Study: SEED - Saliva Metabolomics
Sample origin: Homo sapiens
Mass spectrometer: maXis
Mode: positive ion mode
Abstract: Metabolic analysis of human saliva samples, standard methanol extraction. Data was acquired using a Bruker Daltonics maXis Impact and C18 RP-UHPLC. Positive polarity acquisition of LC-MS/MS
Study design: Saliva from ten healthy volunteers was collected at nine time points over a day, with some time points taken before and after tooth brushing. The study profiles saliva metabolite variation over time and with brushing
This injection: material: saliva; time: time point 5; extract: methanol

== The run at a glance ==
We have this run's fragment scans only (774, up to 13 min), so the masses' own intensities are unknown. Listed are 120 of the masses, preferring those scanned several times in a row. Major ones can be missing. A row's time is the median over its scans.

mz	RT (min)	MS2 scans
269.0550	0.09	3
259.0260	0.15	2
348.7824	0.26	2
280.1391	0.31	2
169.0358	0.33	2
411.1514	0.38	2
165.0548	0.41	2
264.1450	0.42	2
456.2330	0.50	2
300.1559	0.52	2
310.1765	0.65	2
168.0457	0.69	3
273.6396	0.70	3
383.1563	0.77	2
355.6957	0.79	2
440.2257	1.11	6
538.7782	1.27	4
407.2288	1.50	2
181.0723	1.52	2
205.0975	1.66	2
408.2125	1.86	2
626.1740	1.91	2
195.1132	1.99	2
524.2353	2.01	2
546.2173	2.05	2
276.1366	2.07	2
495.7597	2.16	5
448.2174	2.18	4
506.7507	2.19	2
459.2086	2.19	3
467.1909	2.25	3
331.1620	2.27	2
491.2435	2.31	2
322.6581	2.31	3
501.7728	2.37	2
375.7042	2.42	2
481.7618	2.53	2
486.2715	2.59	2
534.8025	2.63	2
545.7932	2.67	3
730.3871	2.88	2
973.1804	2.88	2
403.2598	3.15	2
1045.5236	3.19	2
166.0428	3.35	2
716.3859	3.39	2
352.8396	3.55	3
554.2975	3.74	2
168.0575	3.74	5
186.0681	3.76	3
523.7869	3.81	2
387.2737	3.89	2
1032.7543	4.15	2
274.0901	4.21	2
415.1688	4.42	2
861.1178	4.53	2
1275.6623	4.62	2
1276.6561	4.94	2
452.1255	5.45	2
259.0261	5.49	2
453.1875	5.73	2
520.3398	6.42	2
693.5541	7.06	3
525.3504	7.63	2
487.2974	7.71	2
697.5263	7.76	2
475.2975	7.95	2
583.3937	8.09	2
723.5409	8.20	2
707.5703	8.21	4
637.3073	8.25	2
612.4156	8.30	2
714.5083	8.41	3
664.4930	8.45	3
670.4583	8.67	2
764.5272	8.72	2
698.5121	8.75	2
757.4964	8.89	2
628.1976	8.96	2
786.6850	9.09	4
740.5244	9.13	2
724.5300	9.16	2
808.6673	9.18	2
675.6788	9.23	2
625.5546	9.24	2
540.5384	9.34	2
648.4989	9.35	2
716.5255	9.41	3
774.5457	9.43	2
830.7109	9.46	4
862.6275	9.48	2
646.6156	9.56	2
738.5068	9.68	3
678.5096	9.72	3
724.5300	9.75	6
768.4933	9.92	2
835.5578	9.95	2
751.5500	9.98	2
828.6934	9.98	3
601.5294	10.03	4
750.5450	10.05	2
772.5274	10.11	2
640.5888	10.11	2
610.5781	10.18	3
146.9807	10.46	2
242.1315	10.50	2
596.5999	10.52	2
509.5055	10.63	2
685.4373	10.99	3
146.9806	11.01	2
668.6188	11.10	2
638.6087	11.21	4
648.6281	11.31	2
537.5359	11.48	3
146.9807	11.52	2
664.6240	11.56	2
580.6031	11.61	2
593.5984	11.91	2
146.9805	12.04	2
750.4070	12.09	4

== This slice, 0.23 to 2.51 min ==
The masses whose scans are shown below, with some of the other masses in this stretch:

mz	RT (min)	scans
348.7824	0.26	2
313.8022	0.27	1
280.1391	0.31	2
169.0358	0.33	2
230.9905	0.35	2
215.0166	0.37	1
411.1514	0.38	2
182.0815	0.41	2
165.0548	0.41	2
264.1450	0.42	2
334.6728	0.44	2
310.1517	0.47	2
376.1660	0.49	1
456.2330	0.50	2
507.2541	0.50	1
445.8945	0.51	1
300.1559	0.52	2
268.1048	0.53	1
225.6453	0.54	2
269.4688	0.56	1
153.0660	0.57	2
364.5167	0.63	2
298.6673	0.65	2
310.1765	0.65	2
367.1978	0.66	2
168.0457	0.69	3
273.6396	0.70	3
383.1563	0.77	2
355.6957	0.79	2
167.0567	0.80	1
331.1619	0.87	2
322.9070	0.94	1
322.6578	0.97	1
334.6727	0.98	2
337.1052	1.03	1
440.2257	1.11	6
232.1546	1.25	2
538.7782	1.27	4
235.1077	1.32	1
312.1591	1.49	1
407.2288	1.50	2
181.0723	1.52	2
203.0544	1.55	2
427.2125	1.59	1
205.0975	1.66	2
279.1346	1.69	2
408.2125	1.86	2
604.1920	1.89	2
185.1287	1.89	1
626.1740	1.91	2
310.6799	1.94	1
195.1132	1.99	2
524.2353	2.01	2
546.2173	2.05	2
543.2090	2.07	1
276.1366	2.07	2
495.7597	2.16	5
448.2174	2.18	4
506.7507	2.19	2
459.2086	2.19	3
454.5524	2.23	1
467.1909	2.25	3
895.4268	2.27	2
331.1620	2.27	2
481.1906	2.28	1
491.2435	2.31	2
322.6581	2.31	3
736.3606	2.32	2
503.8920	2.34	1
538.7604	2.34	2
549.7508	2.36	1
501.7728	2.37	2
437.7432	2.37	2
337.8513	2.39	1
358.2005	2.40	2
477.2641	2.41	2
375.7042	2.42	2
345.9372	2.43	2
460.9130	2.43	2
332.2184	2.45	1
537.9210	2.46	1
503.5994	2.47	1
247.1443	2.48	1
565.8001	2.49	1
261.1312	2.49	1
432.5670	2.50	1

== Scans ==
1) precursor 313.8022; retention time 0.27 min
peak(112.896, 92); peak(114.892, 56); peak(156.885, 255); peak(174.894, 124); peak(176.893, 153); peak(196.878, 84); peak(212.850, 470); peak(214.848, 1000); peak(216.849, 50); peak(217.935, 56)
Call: Reads as inorganic or metal-containing ion.

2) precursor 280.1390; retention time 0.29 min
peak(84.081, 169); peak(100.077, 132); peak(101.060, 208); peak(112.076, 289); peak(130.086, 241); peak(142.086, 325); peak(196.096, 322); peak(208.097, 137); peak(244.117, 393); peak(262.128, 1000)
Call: C11H22NO7+; most likely C11H21NO7 as [M+H]+. No structure assigned.
Peaks: m/z 84.081 C5H10N+ loss of C6H12O7 | m/z 100.077 C5H10NO+ loss of C6H12O6 | m/z 101.060 C5H9O2+ loss of C6H13NO5 | m/z 112.076 C6H10NO+ loss of C5H12O6 | m/z 130.086 C6H12NO2+ loss of C5H10O5 | m/z 142.086 C7H12NO2+ loss of C4H10O5 | m/z 196.096 C10H14NO3+ | m/z 208.097 C11H14NO3+ | m/z 262.128 C11H20NO6+ loss of H2O
Possible structures for C11H21NO7 [M+H]+ (probability): O=C(O)CCCCNCC(=O)C(O)C(O)C(O)CO (0.17) | O=CC(NCCCCC(=O)O)C(O)C(O)C(O)CO (0.05) | O=C(O)CCCCNCC1(O)OC(CO)C(O)C1O (in silico) (0.03) | none of these (0.75)

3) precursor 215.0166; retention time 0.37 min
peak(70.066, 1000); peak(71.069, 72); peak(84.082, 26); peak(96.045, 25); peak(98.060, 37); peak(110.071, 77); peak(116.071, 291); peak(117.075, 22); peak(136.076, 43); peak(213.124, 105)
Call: No annotation.

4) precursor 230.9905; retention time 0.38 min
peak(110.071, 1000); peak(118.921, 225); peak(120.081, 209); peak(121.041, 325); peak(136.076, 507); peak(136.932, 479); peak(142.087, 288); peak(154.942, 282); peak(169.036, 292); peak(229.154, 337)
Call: Unknown.

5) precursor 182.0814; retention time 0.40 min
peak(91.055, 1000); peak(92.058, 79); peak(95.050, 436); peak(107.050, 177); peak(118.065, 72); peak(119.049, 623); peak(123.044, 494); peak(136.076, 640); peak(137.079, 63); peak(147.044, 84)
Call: Level 2: Tyrosine | C9H11NO3 | [M+H]+ | C(=O)(O)C(N)Cc1ccc(O)cc1.
Peaks: m/z 91.055 C7H7+ benzyl/tropylium | m/z 95.050 C6H7O+ from *c1ccc(O)cc1 | m/z 107.050 C7H7O+ hydroxybenzyl | m/z 118.065 C8H8N+ loss of CH2O2 + H2O | m/z 119.049 C8H7O+ loss of CH5NO2 | m/z 123.044 C7H7O2+ loss of C2H5NO | m/z 136.076 C8H10NO+ tyrosine immonium | m/z 147.044 C9H7O2+ loss of H2O + NH3

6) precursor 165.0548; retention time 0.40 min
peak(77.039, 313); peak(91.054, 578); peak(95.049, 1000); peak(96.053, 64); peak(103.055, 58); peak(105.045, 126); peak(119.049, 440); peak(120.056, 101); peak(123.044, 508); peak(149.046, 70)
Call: Elutes with scan 5, and together they fit one molecule, C9H11NO3, as [M+H]+ there and [M+H-NH3]+ here. The ion is then C9H9O3+.
Peaks: m/z 77.039 C6H5+ loss of C3H4O3 | m/z 91.054 C7H7+ loss of C2H2O3 | m/z 95.049 C6H7O+ loss of C3H2O2 | m/z 103.055 C8H7+ loss of CH2O3 | m/z 119.049 C8H7O+ loss of CH2O2 | m/z 123.044 C7H7O2+ loss of C2H2O

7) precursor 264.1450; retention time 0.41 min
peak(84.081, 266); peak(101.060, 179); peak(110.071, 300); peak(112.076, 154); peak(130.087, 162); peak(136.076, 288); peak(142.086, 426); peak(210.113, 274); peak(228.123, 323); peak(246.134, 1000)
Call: Tentative composition C11H22NO6+.
Peaks: m/z 84.081 C5H10N+ loss of C6H12O6 | m/z 101.060 C5H9O2+ loss of C6H13NO4 | m/z 112.076 C6H10NO+ loss of C5H12O5 | m/z 130.087 C6H12NO2+ loss of C5H10O4 | m/z 136.076 C8H10NO+ | m/z 142.086 C7H12NO2+ loss of C4H10O4 | m/z 210.113 C11H16NO3+ loss of 3 H2O | m/z 228.123 C11H18NO4+ loss of 2 H2O | m/z 246.134 C11H20NO5+ loss of H2O

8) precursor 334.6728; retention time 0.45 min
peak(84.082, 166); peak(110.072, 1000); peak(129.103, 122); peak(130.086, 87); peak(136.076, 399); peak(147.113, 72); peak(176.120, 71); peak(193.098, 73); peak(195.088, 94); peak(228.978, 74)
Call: By mass alone: 84.082 C5H10N+.

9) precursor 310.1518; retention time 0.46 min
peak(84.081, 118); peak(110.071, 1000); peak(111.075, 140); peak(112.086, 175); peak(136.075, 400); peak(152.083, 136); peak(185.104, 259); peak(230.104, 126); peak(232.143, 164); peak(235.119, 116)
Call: C13H20N5O4+; most likely C13H19N5O4 as [M+H]+. No structure assigned.
Peaks: m/z 84.081 C5H10N+ | m/z 110.071 C5H8N3+ | m/z 112.086 C5H10N3+ loss of C8H10N2O4 | m/z 152.083 C7H10N3O+ loss of C6H10N2O3 | m/z 185.104 C7H13N4O2+ loss of C6H7NO2 | m/z 230.104 C11H12N5O+ | m/z 235.119 C11H15N4O2+ loss of C2H5NO2
Possible structures for C13H19N5O4 [M+H]+ (probability): O=C(O)CNC(=O)C(Cc1cnc[nH]1)NC(=O)C1CCCN1 (0.10) | NC(Cc1cnc[nH]1)C(=O)NCC(=O)N1CCCC1C(=O)O (0.04) | none of these (0.86)

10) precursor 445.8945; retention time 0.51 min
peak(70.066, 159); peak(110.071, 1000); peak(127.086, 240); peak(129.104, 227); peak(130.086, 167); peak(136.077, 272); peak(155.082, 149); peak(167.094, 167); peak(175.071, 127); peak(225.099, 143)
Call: By mass alone: 136.077 C8H10NO+, 110.071 C5H8N3+, 70.066 C4H8N+.

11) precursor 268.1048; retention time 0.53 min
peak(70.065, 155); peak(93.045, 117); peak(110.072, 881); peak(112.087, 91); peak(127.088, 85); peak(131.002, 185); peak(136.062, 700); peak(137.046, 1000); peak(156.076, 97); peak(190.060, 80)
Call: C10H14N5O4+; most likely C10H13N5O4 as [M+H]+. No structure assigned.
Peaks: m/z 70.065 C4H8N+ loss of C6H6N4O4 | m/z 93.045 C5H5N2+ loss of C5H9N3O4 | m/z 110.072 C5H8N3+ loss of C5H6N2O4 | m/z 112.087 C5H10N3+ loss of C5H4N2O4 | m/z 136.062 C5H6N5+ loss of C5H8O4 | m/z 137.046 C5H5N4O+ loss of C5H9NO3 | m/z 156.076 C6H10N3O2+ loss of C4H4N2O2 | m/z 190.060 C9H8N3O2+ loss of CH6N2O2
Possible structures for C10H13N5O4 [M+H]+ (probability): Adenosine, Nc1ncnc2c1ncn2C1OC(CO)C(O)C1O (0.20) | none of these (0.80)

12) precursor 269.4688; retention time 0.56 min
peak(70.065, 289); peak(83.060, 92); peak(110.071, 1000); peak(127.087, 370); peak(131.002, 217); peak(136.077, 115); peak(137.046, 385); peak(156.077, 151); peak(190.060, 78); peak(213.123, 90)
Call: No annotation.

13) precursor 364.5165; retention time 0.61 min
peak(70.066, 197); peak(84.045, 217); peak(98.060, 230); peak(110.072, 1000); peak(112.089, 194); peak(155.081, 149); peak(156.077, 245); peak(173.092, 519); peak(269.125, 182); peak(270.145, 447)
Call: By mass alone: 84.045 C4H6NO+, 70.066 C4H8N+.

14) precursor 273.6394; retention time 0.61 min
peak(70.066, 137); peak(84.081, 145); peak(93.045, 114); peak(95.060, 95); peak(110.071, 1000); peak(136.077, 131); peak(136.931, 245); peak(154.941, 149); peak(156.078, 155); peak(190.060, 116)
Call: By mass alone: 70.066 C4H8N+.

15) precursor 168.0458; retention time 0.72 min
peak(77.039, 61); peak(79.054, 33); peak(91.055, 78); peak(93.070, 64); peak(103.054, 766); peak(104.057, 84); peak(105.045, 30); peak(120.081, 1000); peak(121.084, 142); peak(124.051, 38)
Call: By mass alone: 103.054 C8H7+, 93.070 C7H9+, 91.055 C7H7+.

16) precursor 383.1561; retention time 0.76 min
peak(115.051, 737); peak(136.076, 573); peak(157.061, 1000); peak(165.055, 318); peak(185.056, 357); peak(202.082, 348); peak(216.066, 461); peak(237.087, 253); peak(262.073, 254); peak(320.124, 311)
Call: [M+H]+ of C16H22N4O7; probably Ser-Asn-Tyr, NC(=O)CC(NC(=O)C(N)CO)C(=O)NC(Cc1ccc(O)cc1)C(=O)O or a near isomer. Class: Polypeptides.
Peaks: m/z 115.051 C4H7N2O2+ | m/z 136.076 C8H10NO+ | m/z 157.061 C6H9N2O3+ | m/z 165.055 C9H9O3+ | m/z 185.056 C7H9N2O4+ loss of C9H14N2O3 | m/z 202.082 C7H12N3O4+ loss of C9H11NO3 | m/z 216.066 C12H10NO3+ loss of C4H13N3O4 | m/z 237.087 C11H13N2O4+ loss of C5H10N2O3 | m/z 262.073 C13H12NO5+ loss of C3H11N3O2 | m/z 320.124 C15H18N3O5+ loss of CH5NO2

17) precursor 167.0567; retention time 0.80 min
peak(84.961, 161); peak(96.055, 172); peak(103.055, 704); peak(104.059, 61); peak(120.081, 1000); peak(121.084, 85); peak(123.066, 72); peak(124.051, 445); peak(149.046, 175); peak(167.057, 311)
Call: The ion is C6H7N4O2+. Some main peaks are unassigned, so the spectrum may be mixed.

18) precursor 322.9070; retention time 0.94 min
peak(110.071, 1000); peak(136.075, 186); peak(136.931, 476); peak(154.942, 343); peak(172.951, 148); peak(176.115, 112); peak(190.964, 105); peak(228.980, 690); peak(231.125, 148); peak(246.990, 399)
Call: By mass alone: 110.071 C5H8N3+.

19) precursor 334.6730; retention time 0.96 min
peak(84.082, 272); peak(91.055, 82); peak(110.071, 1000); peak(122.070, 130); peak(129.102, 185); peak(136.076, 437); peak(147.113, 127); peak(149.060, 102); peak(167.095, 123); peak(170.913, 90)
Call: By mass alone: 110.071 C5H8N3+, 91.055 C7H7+, 84.082 C5H10N+.

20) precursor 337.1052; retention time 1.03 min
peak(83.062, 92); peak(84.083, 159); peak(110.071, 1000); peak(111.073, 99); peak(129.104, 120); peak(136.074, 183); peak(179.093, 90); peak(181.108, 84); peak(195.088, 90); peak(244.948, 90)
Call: By mass alone: 110.071 C5H8N3+.

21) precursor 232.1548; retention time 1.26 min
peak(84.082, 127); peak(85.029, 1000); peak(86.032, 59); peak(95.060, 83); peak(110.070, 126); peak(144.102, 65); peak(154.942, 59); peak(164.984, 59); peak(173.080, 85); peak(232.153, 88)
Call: Level 3: CAR 4:0 | C11H21NO4 | [M+H]+.
Peaks: m/z 84.082 C5H10N+ loss of C6H12O4 | m/z 85.029 C4H5O2+ loss of C7H17NO2 | m/z 144.102 C7H14NO2+ loss of C4H8O2 | m/z 173.080 C8H13O4+ loss of C3H9N | m/z 232.153 C11H22NO4+ precursor

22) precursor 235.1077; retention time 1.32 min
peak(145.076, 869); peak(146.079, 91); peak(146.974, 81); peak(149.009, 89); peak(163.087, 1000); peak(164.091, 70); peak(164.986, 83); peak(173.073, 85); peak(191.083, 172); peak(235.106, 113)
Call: C12H15N2O3+; most likely C12H14N2O3 as [M+H]+. No structure assigned.
Peaks: m/z 145.076 C9H9N2+ loss of C3H6O3 | m/z 163.087 C9H11N2O+ loss of C3H4O2 | m/z 191.083 C10H11N2O2+ loss of C2H4O | m/z 235.106 C12H15N2O3+ precursor

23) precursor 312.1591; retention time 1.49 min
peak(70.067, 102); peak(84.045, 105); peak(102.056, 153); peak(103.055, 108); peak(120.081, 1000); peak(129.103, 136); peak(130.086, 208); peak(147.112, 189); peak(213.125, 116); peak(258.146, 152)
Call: By mass alone: 120.081 C8H10N+, 103.055 C8H7+, 102.056 C4H8NO2+, 84.045 C4H6NO+.

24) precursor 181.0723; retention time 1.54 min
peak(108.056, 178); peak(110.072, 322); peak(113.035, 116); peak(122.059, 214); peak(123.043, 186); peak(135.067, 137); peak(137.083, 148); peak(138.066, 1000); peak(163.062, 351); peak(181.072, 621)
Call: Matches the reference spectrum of Theobromine. Formula C7H8N4O2, ion [M+H]+, structure Cn1cnc2c1c(=O)[nH]c(=O)n2C. Belongs to Organoheterocyclic compounds / Imidazopyrimidines.
Peaks: m/z 108.056 C5H6N3+ loss of C2H3NO2 | m/z 110.072 C5H8N3+ loss of C2HNO2 | m/z 113.035 C4H5N2O2+ loss of C3H4N2 | m/z 122.059 C5H6N4+• | m/z 123.043 C5H5N3O+• | m/z 135.067 C6H7N4+ loss of CH2O2 | m/z 137.083 C6H9N4+ loss of CO2 | m/z 138.066 C6H8N3O+ loss of HNCO | m/z 163.062 C7H7N4O+ loss of H2O | m/z 181.072 C7H9N4O2+ precursor

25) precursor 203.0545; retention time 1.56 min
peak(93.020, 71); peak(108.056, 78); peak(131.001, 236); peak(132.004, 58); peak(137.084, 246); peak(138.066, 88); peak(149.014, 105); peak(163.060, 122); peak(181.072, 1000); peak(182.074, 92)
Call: Elutes with scan 24, and the two masses fit one molecule, C7H8N4O2, as [M+H]+ there and [M+Na]+ here. That would make the ion C7H8N4NaO2+.

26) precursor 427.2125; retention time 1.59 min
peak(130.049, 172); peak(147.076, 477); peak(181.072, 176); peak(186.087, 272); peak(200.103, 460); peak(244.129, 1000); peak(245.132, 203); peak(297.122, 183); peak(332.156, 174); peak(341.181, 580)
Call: By mass alone: 147.076 C5H11N2O3+.

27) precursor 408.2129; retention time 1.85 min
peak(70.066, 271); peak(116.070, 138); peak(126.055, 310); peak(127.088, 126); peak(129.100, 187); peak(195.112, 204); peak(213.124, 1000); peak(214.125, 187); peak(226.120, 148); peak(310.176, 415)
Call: By mass alone: 127.088 C6H11N2O+, 116.070 C5H10NO2+, 70.066 C4H8N+.

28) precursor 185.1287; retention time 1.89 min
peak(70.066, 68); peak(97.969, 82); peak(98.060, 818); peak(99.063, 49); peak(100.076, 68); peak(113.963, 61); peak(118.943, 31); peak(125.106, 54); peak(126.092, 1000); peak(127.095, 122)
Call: C9H17N2O2+; most likely C9H16N2O2 as [M+H]+. No structure assigned. Class: Pyrrolidines.
Peaks: m/z 70.066 C4H8N+ loss of C5H9NO2 | m/z 98.060 C5H8NO+ loss of C4H9NO | m/z 100.076 C5H10NO+ loss of C4H7NO | m/z 126.092 C7H12NO+ loss of C2H5NO
Possible structures for C9H16N2O2 [M+H]+ (probability): N-[3-(2-oxopyrrolidin-1-yl)propyl]acetamide, CC(=O)NCCCN1CCCC1=O (0.59) | none of these (0.41)

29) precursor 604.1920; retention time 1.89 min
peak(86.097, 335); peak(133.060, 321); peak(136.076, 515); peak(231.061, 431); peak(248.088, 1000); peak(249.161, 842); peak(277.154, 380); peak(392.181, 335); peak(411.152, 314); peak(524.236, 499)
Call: Mass differences fit SO3 to 524.236. By mass alone: 86.097 C5H12N+.

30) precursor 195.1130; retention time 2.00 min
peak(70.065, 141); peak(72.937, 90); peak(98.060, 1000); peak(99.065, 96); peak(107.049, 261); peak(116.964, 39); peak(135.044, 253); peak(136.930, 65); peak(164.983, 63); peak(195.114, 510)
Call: The ion is C10H15N2O2+.
Peaks: m/z 70.065 C4H8N+ loss of C6H7NO2 | m/z 98.060 C5H8NO+ loss of C5H7NO | m/z 107.049 C7H7O+ loss of C3H8N2O | m/z 135.044 C8H7O2+ loss of C2H8N2 | m/z 195.114 C10H15N2O2+ precursor

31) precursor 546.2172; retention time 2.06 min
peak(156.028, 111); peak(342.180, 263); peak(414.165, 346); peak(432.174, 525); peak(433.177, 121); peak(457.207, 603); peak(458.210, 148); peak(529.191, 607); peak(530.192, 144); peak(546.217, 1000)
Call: C23H33N5NaO9+; most likely C23H33N5O9 as [M+Na]+. No structure assigned. Class: Polypeptides.
Peaks: m/z 529.191 C23H30N4NaO9+ loss of NH3 | m/z 546.217 C23H33N5NaO9+ precursor
Possible structures for C23H33N5O9 [M+Na]+ (probability): CC(C)CC(N)C(=O)NC(Cc1ccc(O)cc1)C(=O)NC(CC(=O)O)C(=O)NC(CC(N)=O)C(=O)O (in silico) (0.09) | CCC(C)C(N)C(=O)NC(Cc1ccc(O)cc1)C(=O)NC(CC(=O)O)C(=O)NC(CC(N)=O)C(=O)O (in silico) (0.07) | none of these (0.84)

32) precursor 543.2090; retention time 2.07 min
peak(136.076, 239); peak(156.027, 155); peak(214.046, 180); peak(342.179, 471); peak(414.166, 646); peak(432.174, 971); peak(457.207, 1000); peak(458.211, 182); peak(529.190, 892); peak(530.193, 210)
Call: Mass differences fit C3H2O3 to 457.207, C5H7NO3 to 414.166.

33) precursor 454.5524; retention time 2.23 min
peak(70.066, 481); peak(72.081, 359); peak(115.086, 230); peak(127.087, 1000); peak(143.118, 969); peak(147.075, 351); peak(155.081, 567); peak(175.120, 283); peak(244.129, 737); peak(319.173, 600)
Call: By mass alone: 115.086 C5H11N2O+, 72.081 C4H10N+, 70.066 C4H8N+.

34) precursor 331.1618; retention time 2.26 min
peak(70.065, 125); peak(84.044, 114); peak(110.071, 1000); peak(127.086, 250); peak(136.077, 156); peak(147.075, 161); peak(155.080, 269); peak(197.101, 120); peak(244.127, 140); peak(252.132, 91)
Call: C13H23N4O6+; most likely C13H22N4O6 as [M+H]+. No structure assigned.
Peaks: m/z 70.065 C4H8N+ | m/z 84.044 C4H6NO+ | m/z 110.071 C5H8N3+ | m/z 127.086 C6H11N2O+

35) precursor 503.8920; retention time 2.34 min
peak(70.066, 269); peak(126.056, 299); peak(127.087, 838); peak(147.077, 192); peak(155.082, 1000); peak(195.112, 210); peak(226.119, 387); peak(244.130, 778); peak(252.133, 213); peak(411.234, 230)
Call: By mass alone: 70.066 C4H8N+.

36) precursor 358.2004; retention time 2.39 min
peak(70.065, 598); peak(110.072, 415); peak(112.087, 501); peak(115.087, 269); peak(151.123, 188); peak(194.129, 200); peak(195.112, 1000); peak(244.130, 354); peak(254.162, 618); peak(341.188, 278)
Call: By mass alone: 151.123 C9H15N2+, 115.087 C5H11N2O+, 70.065 C4H8N+.

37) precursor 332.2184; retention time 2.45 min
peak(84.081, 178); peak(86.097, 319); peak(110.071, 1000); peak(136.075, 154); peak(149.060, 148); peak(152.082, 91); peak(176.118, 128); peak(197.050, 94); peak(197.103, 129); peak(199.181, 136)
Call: C15H30N3O5+; most likely C15H29N3O5 as [M+H]+. No structure assigned. A better scan would help confirm this.
Peaks: m/z 84.081 C5H10N+ | m/z 86.097 C5H12N+ | m/z 110.071 C5H8N3+ | m/z 136.075 C8H10NO+ | m/z 149.060 C9H9O2+ | m/z 152.082 C7H10N3O+ | m/z 176.118 C10H14N3+ | m/z 199.181 C11H23N2O+ loss of C4H7NO4

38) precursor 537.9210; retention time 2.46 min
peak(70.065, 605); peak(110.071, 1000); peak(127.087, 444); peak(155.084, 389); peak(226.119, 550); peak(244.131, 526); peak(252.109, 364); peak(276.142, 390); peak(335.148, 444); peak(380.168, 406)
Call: By mass alone: 70.065 C4H8N+.

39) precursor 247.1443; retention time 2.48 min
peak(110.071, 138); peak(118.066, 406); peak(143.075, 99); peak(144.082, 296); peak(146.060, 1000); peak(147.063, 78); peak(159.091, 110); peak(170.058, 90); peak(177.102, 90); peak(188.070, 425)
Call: Tentative composition C14H19N2O2+. This ion alone may not settle the call.
Peaks: m/z 118.066 C8H8N+ loss of C6H11NO2 | m/z 144.082 C10H10N+ loss of C4H9NO2 | m/z 146.060 C9H8NO+ loss of C5H11NO | m/z 177.102 C10H13N2O+ loss of C4H6O

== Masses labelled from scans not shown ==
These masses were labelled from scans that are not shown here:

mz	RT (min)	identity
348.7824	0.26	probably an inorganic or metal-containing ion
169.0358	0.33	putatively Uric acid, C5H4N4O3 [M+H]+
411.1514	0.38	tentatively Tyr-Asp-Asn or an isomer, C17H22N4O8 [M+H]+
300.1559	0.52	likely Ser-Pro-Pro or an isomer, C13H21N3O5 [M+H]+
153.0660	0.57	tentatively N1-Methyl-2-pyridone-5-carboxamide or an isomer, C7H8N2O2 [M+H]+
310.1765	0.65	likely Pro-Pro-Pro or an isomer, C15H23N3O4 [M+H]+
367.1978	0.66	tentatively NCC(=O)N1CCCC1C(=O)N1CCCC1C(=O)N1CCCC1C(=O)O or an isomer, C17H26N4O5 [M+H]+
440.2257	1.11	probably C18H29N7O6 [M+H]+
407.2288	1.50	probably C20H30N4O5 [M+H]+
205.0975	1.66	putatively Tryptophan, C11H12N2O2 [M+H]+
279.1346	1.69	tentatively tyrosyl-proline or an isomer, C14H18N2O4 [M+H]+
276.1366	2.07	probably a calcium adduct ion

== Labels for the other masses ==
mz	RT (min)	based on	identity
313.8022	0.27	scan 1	probably an inorganic or metal-containing ion
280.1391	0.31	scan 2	probably C11H21NO7 [M+H]+
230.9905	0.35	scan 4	unlabelled
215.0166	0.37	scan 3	unlabelled
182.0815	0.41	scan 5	putatively Tyrosine, C9H11NO3 [M+H]+
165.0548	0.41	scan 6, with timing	probably [M+H-NH3]+ of the molecule that gives 182.0815 (putatively Tyrosine)
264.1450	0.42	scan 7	tentatively C11H22NO6+
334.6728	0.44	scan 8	unlabelled
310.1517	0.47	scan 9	probably C13H19N5O4 [M+H]+
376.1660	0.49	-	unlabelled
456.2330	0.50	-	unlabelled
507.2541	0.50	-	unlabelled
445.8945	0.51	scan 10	unlabelled
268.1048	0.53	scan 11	probably C10H13N5O4 [M+H]+
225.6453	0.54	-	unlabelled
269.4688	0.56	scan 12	unlabelled
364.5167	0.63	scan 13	unlabelled
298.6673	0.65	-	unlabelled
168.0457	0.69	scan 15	unlabelled
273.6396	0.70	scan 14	unlabelled
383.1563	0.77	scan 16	likely Ser-Asn-Tyr or an isomer, C16H22N4O7 [M+H]+
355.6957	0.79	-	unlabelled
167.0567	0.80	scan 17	probably C6H7N4O2+ (the spectrum may be mixed)
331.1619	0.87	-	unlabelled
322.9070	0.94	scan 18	unlabelled
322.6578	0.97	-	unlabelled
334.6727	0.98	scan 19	unlabelled
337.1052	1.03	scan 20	unlabelled
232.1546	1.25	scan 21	CAR 4:0, C11H21NO4 [M+H]+
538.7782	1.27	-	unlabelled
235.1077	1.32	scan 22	probably C12H14N2O3 [M+H]+
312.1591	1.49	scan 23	unlabelled
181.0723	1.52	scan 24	putatively Theobromine, C7H8N4O2 [M+H]+
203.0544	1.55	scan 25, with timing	probably [M+Na]+ of the molecule that gives 181.0723 (putatively Theobromine)
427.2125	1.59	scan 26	unlabelled
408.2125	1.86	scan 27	unlabelled
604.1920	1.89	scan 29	unlabelled
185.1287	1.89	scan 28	probably C9H16N2O2 [M+H]+
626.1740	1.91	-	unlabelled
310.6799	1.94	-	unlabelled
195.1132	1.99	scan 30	C10H15N2O2+
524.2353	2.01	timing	probably [M+H]+ of the molecule that gives 546.2173 (C23H33N5O9)
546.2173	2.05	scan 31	probably C23H33N5O9 [M+Na]+
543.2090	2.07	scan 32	unlabelled
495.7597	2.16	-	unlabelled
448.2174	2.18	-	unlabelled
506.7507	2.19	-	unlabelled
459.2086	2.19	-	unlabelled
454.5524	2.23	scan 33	unlabelled
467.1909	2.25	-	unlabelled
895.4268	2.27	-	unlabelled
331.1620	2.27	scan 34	probably C13H22N4O6 [M+H]+
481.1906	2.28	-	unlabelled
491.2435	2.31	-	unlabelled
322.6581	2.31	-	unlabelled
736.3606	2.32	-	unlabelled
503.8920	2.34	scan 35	unlabelled
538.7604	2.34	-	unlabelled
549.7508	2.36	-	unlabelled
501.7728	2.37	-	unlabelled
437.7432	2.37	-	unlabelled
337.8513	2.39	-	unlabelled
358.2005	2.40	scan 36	unlabelled
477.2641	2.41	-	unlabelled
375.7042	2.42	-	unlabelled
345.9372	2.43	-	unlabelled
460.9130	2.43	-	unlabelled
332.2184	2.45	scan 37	probably C15H29N3O5 [M+H]+
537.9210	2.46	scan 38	unlabelled
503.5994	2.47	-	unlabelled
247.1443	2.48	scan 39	tentatively C14H19N2O2+
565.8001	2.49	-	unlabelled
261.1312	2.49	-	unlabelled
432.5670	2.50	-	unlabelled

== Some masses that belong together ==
- At 0.41 min, 2 masses probably come from one molecule, putatively Tyrosine (C9H11NO3): 182.0815 [M+H]+ and 165.0548 [M+H-NH3]+.
- At 1.52 min, 2 masses probably come from one molecule, putatively Theobromine (C7H8N4O2): 181.0723 [M+H]+ and 203.0544 [M+Na]+.
- At 2.05 min, 2 masses probably come from one molecule, C23H33N5O9: 546.2173 [M+Na]+ and 524.2353 [M+H]+.